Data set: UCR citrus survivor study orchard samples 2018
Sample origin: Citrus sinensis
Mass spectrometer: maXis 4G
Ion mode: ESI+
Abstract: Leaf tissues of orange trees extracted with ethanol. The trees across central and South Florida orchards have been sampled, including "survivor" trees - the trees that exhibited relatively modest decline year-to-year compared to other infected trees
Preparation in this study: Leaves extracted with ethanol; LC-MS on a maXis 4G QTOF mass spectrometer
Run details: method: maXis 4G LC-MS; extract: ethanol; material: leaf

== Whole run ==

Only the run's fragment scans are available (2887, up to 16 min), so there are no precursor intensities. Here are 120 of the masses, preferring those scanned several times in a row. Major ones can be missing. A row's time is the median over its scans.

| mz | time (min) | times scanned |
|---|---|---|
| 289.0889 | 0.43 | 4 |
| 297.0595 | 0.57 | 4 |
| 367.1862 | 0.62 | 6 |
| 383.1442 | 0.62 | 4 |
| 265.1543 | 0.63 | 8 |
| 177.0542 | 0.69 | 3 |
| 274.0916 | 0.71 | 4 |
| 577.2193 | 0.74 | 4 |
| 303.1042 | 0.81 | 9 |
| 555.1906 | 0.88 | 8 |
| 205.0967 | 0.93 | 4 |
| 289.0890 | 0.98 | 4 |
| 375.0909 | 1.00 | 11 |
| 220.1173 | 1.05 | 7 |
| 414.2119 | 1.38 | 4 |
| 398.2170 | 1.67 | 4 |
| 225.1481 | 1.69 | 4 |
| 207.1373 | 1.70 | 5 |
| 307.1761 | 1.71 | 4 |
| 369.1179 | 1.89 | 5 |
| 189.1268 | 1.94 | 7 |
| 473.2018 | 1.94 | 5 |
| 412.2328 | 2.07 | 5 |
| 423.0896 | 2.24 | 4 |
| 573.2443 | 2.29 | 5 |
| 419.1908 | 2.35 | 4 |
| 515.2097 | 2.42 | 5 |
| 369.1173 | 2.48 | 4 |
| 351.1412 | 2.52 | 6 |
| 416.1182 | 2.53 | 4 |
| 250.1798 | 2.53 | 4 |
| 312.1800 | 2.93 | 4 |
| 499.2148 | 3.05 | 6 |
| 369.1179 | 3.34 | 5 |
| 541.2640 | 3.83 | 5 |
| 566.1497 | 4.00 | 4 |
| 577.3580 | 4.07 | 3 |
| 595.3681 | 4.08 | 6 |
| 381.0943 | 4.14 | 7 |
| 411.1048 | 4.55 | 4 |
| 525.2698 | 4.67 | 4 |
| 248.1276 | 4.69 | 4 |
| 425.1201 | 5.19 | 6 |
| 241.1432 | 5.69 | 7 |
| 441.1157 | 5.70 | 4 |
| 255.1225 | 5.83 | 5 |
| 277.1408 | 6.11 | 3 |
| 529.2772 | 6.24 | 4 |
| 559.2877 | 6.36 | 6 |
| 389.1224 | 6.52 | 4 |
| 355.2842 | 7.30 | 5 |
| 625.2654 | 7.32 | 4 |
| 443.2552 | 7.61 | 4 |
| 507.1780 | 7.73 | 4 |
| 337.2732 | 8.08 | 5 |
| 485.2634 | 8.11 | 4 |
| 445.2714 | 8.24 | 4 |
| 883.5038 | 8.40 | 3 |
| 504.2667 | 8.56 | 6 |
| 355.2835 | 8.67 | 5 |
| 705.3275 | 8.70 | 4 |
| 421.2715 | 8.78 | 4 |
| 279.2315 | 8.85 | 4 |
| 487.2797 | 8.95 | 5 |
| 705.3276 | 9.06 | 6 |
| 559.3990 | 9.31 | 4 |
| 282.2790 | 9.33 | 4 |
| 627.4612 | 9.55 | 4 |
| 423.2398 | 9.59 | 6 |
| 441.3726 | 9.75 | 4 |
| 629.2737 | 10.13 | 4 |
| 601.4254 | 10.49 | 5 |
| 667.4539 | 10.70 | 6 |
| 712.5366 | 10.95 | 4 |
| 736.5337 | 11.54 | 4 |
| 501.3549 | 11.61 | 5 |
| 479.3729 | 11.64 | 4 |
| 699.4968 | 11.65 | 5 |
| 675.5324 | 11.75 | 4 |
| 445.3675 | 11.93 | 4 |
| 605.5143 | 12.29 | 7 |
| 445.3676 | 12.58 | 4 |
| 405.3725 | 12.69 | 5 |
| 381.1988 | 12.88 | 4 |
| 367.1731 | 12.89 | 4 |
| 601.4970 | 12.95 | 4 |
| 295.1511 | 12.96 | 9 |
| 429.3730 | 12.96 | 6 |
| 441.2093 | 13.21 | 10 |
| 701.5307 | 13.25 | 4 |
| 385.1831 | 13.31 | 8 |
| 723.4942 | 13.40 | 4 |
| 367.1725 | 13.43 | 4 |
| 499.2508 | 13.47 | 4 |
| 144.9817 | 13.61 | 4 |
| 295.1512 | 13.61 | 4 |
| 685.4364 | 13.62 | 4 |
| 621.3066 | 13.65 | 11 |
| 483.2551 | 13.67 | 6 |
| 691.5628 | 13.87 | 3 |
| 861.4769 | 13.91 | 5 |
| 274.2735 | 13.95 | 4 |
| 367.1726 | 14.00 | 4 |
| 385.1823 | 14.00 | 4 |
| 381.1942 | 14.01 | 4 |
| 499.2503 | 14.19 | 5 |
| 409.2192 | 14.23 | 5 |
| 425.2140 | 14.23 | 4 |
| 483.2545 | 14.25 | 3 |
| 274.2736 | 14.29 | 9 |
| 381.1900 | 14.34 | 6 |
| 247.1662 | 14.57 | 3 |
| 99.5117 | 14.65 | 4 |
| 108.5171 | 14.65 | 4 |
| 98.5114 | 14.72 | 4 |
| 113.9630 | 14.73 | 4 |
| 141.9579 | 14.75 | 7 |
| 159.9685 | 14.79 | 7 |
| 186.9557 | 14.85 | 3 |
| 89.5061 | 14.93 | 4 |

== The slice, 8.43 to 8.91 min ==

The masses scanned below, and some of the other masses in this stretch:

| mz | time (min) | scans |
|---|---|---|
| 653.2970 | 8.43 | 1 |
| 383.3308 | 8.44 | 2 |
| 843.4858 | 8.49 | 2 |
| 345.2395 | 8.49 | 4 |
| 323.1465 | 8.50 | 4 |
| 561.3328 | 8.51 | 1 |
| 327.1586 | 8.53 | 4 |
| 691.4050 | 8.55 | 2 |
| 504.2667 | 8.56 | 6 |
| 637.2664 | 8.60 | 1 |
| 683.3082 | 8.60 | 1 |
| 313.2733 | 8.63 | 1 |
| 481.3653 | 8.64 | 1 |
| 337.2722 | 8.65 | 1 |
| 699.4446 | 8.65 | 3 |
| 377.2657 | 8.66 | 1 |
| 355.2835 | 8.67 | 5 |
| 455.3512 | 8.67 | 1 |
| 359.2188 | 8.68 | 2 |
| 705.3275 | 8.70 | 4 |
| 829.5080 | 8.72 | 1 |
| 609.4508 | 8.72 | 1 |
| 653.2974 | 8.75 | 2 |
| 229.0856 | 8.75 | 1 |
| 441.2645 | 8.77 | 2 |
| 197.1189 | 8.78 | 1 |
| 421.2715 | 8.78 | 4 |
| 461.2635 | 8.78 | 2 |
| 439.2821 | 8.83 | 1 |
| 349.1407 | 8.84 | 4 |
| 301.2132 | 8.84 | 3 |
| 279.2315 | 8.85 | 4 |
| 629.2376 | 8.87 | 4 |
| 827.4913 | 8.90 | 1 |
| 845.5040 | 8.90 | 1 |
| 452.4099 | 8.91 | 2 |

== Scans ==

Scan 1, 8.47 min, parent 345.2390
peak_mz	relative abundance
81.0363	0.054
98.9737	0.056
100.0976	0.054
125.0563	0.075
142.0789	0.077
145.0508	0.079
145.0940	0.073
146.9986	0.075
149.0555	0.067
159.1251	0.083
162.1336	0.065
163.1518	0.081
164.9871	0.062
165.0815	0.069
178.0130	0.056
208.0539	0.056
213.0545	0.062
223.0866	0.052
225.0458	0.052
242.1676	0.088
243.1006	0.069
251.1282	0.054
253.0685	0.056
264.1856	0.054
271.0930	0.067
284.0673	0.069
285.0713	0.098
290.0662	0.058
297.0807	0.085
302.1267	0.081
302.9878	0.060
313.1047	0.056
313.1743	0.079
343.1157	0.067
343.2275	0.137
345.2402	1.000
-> Ion formula probably C20H34NaO3+. This scan alone may not settle the call.

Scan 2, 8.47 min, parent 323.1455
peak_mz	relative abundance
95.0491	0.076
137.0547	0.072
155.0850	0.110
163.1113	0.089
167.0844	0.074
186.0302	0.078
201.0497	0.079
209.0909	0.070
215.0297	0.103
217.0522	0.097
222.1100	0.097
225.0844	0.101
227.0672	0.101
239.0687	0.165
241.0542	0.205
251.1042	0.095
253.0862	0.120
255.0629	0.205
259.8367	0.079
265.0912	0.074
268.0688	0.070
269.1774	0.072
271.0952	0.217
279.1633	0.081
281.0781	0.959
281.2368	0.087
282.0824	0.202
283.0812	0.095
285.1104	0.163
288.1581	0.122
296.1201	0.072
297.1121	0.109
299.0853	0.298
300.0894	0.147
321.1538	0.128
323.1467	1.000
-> Small ions: 163.1113 C11H15O+, 155.0850 C12H11+, 95.0491 C6H7O+.

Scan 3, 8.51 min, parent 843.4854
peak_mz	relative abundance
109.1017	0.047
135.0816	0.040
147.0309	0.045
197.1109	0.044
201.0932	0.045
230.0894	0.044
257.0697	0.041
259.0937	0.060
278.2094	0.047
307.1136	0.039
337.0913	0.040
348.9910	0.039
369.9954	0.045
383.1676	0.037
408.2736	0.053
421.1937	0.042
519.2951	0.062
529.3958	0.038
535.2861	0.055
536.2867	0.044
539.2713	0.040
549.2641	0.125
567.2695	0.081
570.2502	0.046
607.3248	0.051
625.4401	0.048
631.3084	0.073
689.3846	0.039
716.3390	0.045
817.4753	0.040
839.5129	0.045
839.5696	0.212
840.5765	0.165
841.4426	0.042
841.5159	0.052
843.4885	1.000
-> Ion formula probably C45H72NaO13+. This scan alone may not settle the call.

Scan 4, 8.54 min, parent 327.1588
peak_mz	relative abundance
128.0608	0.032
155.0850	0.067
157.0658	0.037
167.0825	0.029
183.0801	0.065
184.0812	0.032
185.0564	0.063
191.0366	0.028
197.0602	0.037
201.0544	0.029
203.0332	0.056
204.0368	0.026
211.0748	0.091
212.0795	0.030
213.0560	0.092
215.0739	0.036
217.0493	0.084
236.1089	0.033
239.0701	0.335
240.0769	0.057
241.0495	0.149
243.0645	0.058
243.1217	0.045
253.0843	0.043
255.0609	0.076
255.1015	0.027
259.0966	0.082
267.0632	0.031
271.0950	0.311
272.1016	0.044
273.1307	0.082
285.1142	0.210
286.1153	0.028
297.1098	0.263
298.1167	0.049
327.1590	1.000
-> C20H23O4+; most likely C20H22O4 as [M+H]+. No structure assigned.
Possible structures for C20H22O4 [M+H]+ (probability):
0.29 Dentatin, C=CC(C)(C)c1c2c(c(OC)c3ccc(=O)oc13)C=CC(C)(C)O2
0.17 C=CC(C)(C)c1c(OC)c2c(c3ccc(=O)oc13)OC(C)(C)C=C2
0.54 something else
Peaks:
m/z 327.1590 precursor
m/z 298.1167 C18H18O4+•
m/z 297.1098 C18H17O4+
m/z 272.1016 C16H16O4+•
m/z 271.0950 C16H15O4+
m/z 259.0966 C15H15O4+
m/z 255.1015 C16H15O3+
m/z 253.0843 C16H13O3+
m/z 243.0645 C14H11O4+
m/z 241.0495 C14H9O4+
m/z 240.0769 C15H12O3+•
m/z 239.0701 C15H11O3+
m/z 217.0493 C12H9O4+
m/z 211.0748 C14H11O2+
m/z 203.0332 C11H7O4+
m/z 201.0544 C12H9O3+
m/z 183.0801 C13H11O+
m/z 155.0850 C12H11+

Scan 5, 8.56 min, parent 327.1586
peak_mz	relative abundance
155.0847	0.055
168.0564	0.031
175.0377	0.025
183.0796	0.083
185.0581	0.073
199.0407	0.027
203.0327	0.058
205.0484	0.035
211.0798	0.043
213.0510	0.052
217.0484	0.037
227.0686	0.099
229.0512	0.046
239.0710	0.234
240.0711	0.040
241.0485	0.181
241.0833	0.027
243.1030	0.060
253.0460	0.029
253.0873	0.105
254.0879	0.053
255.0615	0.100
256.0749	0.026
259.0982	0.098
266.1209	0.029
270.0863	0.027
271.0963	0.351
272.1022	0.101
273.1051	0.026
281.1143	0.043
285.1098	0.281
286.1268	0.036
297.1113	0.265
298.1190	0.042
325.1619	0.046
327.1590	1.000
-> C20H23O4+; most likely C20H22O4 as [M+H]+. No structure assigned.
Possible structures for C20H22O4 [M+H]+ (probability):
0.29 Dentatin, C=CC(C)(C)c1c2c(c(OC)c3ccc(=O)oc13)C=CC(C)(C)O2
0.17 C=CC(C)(C)c1c(OC)c2c(c3ccc(=O)oc13)OC(C)(C)C=C2
0.54 something else
Peaks:
m/z 327.1590 precursor
m/z 298.1190 C18H18O4+•
m/z 297.1113 C18H17O4+
m/z 285.1098 C17H17O4+
m/z 281.1143 C18H17O3+
m/z 271.0963 C16H15O4+
m/z 241.0833 C15H13O3+
m/z 241.0485 C14H9O4+
m/z 227.0686 C14H11O3+
m/z 217.0484 C12H9O4+
m/z 205.0484 C11H9O4+
m/z 203.0327 C11H7O4+
m/z 185.0581 C12H9O2+
m/z 183.0796 C13H11O+
m/z 175.0377 C10H7O3+
m/z 155.0847 C12H11+

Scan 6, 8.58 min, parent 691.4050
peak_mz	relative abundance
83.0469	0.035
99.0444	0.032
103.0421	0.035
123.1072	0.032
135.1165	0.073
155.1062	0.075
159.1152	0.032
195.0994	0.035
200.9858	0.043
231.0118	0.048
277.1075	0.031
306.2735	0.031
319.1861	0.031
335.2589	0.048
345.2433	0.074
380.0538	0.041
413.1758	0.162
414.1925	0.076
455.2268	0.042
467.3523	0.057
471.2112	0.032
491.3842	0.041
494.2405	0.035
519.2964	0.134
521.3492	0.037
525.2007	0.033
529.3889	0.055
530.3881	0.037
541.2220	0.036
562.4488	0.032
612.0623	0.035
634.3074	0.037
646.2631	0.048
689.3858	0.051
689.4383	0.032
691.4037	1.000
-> Ion formula probably C36H60NaO11+. This scan alone may not settle the call.

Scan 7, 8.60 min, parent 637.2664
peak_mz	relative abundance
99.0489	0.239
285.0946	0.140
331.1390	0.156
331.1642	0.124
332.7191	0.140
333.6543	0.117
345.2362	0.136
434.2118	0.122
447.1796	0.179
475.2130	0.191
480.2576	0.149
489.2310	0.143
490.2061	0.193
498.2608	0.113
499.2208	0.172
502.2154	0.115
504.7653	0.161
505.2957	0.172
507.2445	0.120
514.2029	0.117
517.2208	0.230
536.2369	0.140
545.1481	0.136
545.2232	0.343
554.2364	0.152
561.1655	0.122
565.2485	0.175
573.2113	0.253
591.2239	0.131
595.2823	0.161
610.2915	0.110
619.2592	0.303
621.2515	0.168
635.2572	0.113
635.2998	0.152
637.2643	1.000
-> Ion formula probably C36H37N4O7+. This scan alone may not settle the call.
Peaks:
m/z 591.2239 C34H31N4O6+
m/z 573.2113 C34H29N4O5+
m/z 554.2364 C33H34N2O6+•
m/z 545.2232 C31H33N2O7+
m/z 505.2957 C33H37N4O+
m/z 490.2061 C28H30N2O6+•
m/z 434.2118 C30H28NO2+
m/z 331.1642 C18H23N2O4+
m/z 331.1390 C16H19N4O4+
m/z 285.0946 C13H17O7+

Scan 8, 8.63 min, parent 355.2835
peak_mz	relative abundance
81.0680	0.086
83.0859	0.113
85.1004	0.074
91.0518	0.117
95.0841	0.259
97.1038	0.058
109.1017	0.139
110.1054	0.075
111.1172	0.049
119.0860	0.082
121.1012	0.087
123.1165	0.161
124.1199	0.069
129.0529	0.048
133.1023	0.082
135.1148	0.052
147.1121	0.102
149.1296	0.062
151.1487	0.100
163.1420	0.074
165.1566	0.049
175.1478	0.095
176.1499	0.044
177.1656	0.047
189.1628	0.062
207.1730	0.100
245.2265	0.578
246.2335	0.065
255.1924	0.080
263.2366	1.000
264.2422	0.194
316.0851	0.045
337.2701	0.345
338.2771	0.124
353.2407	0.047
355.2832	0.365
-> Level 3: C21H38O4 | [M+H]+ | MG 18:2 or isomer. Double-bond position and branching are not determined.
Peaks:
m/z 355.2832 precursor
m/z 337.2701 C21H37O3+
m/z 263.2366 C18H31O+
m/z 245.2265 C18H29+
m/z 207.1730 C14H23O+
m/z 189.1628 C14H21+
m/z 175.1478 C13H19+
m/z 123.1165 C9H15+
m/z 121.1012 C9H13+
m/z 111.1172 C8H15+
m/z 95.0841 C7H11+
m/z 85.1004 C6H13+
m/z 83.0859 C6H11+

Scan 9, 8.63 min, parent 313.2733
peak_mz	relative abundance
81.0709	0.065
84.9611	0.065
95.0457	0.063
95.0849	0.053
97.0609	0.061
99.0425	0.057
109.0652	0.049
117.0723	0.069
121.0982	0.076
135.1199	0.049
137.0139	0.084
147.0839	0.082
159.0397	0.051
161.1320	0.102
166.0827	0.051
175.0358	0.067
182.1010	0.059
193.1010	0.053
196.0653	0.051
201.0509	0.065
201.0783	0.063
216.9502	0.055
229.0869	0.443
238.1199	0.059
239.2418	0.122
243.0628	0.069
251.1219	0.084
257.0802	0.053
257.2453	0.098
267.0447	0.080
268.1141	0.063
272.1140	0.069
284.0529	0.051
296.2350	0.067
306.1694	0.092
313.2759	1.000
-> Small ions: 109.0652 C7H9O+, 95.0849 C7H11+.

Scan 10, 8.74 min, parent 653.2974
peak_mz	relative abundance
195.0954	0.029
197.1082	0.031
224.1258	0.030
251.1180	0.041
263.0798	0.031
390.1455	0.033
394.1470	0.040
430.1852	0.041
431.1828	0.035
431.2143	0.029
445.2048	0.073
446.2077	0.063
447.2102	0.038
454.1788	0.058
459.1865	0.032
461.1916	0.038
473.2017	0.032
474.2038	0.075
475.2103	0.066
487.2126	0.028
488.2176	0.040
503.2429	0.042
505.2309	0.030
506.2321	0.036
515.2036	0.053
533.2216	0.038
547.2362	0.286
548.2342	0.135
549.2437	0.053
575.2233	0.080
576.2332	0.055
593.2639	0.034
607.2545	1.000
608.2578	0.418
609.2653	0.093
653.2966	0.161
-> C37H41N4O7+; most likely C37H40N4O7 as [M+H]+. No structure assigned. Class: Tetrapyrroles and derivatives.
Peaks:
m/z 653.2966 precursor
m/z 609.2653 C35H37N4O6+
m/z 607.2545 C35H35N4O6+
m/z 576.2332 C36H34NO6+
m/z 575.2233 C34H31N4O5+
m/z 548.2342 C30H34N3O7+
m/z 515.2036 C31H31O7+
m/z 474.2038 C32H28NO3+
m/z 445.2048 C22H29N4O6+
m/z 430.1852 C23H28NO7+
m/z 251.1180 C16H15N2O+

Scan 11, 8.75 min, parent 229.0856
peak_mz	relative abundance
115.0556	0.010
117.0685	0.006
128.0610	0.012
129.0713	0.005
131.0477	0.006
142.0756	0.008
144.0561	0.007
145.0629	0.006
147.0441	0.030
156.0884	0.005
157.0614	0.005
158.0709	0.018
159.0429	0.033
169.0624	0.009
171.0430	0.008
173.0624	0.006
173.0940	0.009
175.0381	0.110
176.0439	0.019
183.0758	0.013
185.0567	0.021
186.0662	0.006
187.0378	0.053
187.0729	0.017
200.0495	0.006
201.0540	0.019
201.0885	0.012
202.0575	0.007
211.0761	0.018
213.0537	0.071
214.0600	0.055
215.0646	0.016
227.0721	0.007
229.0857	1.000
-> C14H13O3+; most likely C14H12O3 as [M+H]+. No structure assigned.
Possible structures for C14H12O3 [M+H]+ (probability):
0.19 Seselin, CC1(C)C=Cc2c(ccc3ccc(=O)oc23)O1
0.11 Xanthyletin, CC1(C)C=Cc2cc3ccc(=O)oc3cc2O1
0.70 something else
Peaks:
m/z 229.0857 precursor
m/z 214.0600 C13H10O3+•
m/z 213.0537 C13H9O3+
m/z 201.0540 C12H9O3+
m/z 187.0378 C11H7O3+
m/z 175.0381 C10H7O3+
m/z 173.0940 C12H13O+
m/z 171.0430 C11H7O2+
m/z 159.0429 C10H7O2+
m/z 158.0709 C11H10O+•
m/z 147.0441 C9H7O2+
m/z 131.0477 C9H7O+
m/z 128.0610 C10H8+•
m/z 117.0685 C9H9+

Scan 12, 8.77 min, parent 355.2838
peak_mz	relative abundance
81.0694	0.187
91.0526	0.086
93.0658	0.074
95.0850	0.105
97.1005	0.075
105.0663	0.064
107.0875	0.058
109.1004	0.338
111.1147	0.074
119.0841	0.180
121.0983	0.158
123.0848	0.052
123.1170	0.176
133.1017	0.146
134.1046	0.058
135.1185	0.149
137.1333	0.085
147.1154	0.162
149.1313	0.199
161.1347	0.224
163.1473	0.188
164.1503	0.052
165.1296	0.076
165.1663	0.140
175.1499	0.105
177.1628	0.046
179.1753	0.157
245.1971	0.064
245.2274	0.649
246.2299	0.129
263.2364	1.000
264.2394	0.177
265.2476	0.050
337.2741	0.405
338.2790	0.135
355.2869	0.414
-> Lipid MG 18:2 (C21H38O4, [M+H]+), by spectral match. The chain is known only by its carbons and double bonds.
Peaks:
m/z 337.2741 C21H37O3+
m/z 263.2364 C18H31O+
m/z 177.1628 C13H21+
m/z 163.1473 C12H19+
m/z 149.1313 C11H17+
m/z 147.1154 C11H15+
m/z 123.1170 C9H15+
m/z 119.0841 C9H11+
m/z 109.1004 C8H13+
m/z 97.1005 C7H13+
m/z 95.0850 C7H11+
m/z 81.0694 C6H9+

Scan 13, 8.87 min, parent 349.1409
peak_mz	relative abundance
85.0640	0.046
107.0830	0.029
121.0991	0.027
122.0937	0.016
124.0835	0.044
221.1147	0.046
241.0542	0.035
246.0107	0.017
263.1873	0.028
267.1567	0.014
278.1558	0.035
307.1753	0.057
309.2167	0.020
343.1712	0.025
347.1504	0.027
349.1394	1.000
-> Ion formula C20H22NaO4+; adduct and structure open. Another ion of the same compound would help confirm this.

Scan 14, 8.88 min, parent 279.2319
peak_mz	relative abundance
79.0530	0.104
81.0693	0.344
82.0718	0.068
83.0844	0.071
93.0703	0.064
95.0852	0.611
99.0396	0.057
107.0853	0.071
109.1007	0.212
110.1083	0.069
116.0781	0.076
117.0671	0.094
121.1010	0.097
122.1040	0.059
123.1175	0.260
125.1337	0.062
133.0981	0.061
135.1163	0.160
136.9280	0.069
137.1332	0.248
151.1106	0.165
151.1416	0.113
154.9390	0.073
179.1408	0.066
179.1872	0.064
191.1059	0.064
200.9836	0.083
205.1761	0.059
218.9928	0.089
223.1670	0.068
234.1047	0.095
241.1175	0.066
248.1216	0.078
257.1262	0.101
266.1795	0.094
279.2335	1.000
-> Small ions: 135.1163 C10H15+, 121.1010 C9H13+, 109.1007 C8H13+, 107.0853 C8H11+, 95.0852 C7H11+, 93.0703 C7H9+, 83.0844 C6H11+, 81.0693 C6H9+.

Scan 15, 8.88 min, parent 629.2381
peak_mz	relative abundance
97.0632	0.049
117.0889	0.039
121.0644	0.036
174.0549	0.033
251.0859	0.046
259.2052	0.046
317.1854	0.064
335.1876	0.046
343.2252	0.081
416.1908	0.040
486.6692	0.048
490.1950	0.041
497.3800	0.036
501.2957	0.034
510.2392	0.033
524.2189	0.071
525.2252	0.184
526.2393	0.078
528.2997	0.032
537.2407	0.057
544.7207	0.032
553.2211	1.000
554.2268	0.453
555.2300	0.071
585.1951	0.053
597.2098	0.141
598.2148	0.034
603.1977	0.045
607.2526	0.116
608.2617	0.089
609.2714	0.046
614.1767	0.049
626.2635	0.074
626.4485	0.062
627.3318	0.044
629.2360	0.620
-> Ion formula probably C35H34N4NaO6+.
Peaks:
m/z 629.2360 precursor
m/z 597.2098 C34H30N4NaO5+
m/z 585.1951 C34H30N2NaO6+
m/z 524.2189 C34H31NNaO3+
m/z 416.1908 C23H27N3NaO3+

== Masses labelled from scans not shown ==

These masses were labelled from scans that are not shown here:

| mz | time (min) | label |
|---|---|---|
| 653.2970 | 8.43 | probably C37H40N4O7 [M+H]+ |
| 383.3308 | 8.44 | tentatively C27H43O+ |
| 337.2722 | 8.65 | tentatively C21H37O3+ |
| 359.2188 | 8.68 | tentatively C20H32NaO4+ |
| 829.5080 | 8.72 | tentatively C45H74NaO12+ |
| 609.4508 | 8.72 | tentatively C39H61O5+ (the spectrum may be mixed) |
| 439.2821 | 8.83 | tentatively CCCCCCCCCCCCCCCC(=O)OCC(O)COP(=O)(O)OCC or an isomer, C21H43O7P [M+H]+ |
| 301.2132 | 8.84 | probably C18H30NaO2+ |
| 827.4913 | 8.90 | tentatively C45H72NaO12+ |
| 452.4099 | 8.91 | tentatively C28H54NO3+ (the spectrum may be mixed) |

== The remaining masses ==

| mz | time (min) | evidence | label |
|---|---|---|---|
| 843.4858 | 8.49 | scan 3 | tentatively C45H72NaO13+ |
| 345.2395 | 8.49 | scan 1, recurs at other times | tentatively C20H34NaO3+ (perhaps background, or a peak's tail) |
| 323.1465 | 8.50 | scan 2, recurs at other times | unlabelled (perhaps background, or a peak's tail) |
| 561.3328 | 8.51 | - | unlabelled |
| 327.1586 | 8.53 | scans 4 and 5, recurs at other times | probably C20H22O4 [M+H]+ (perhaps background, or a peak's tail) |
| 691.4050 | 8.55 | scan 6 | tentatively C36H60NaO11+ |
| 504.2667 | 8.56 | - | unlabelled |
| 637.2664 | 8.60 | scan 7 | tentatively C36H37N4O7+ |
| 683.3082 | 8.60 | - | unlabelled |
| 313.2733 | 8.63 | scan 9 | unlabelled |
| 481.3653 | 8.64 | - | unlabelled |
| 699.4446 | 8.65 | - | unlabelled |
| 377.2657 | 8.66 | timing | probably [M+Na]+ of the molecule that gives 355.2835 (putatively MG 18:2) |
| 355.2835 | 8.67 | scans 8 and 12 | putatively MG 18:2, C21H38O4 [M+H]+ |
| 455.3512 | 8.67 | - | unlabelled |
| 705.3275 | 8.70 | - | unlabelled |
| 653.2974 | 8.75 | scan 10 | probably C37H40N4O7 [M+H]+ |
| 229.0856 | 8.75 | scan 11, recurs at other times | probably C14H12O3 [M+H]+ (perhaps background, or a peak's tail) |
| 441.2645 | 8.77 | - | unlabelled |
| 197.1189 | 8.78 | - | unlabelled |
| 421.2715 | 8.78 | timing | probably [M+H-H2O]+ of the molecule that gives 439.2821 (tentatively CCCCCCCCCCCCCCCC(=O)OCC(O)COP(=O)(O)OCC or an isomer) |
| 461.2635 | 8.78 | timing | probably [M+Na]+ of the molecule that gives 439.2821 (tentatively CCCCCCCCCCCCCCCC(=O)OCC(O)COP(=O)(O)OCC or an isomer) |
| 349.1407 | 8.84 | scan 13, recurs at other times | probably C20H22NaO4+ (perhaps background, or a peak's tail) |
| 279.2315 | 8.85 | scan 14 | unlabelled |
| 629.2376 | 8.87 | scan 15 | tentatively C35H34N4NaO6+ |
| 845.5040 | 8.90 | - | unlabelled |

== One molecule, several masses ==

- At 8.67 min, 2 masses probably come from one molecule, putatively MG 18:2 (C21H38O4): 355.2835 [M+H]+ and 377.2657 [M+Na]+.
- At 8.83 min, 3 masses probably come from one molecule, tentatively CCCCCCCCCCCCCCCC(=O)OCC(O)COP(=O)(O)OCC or an isomer (C21H43O7P): 439.2821 [M+H]+, 461.2635 [M+Na]+ and 421.2715 [M+H-H2O]+.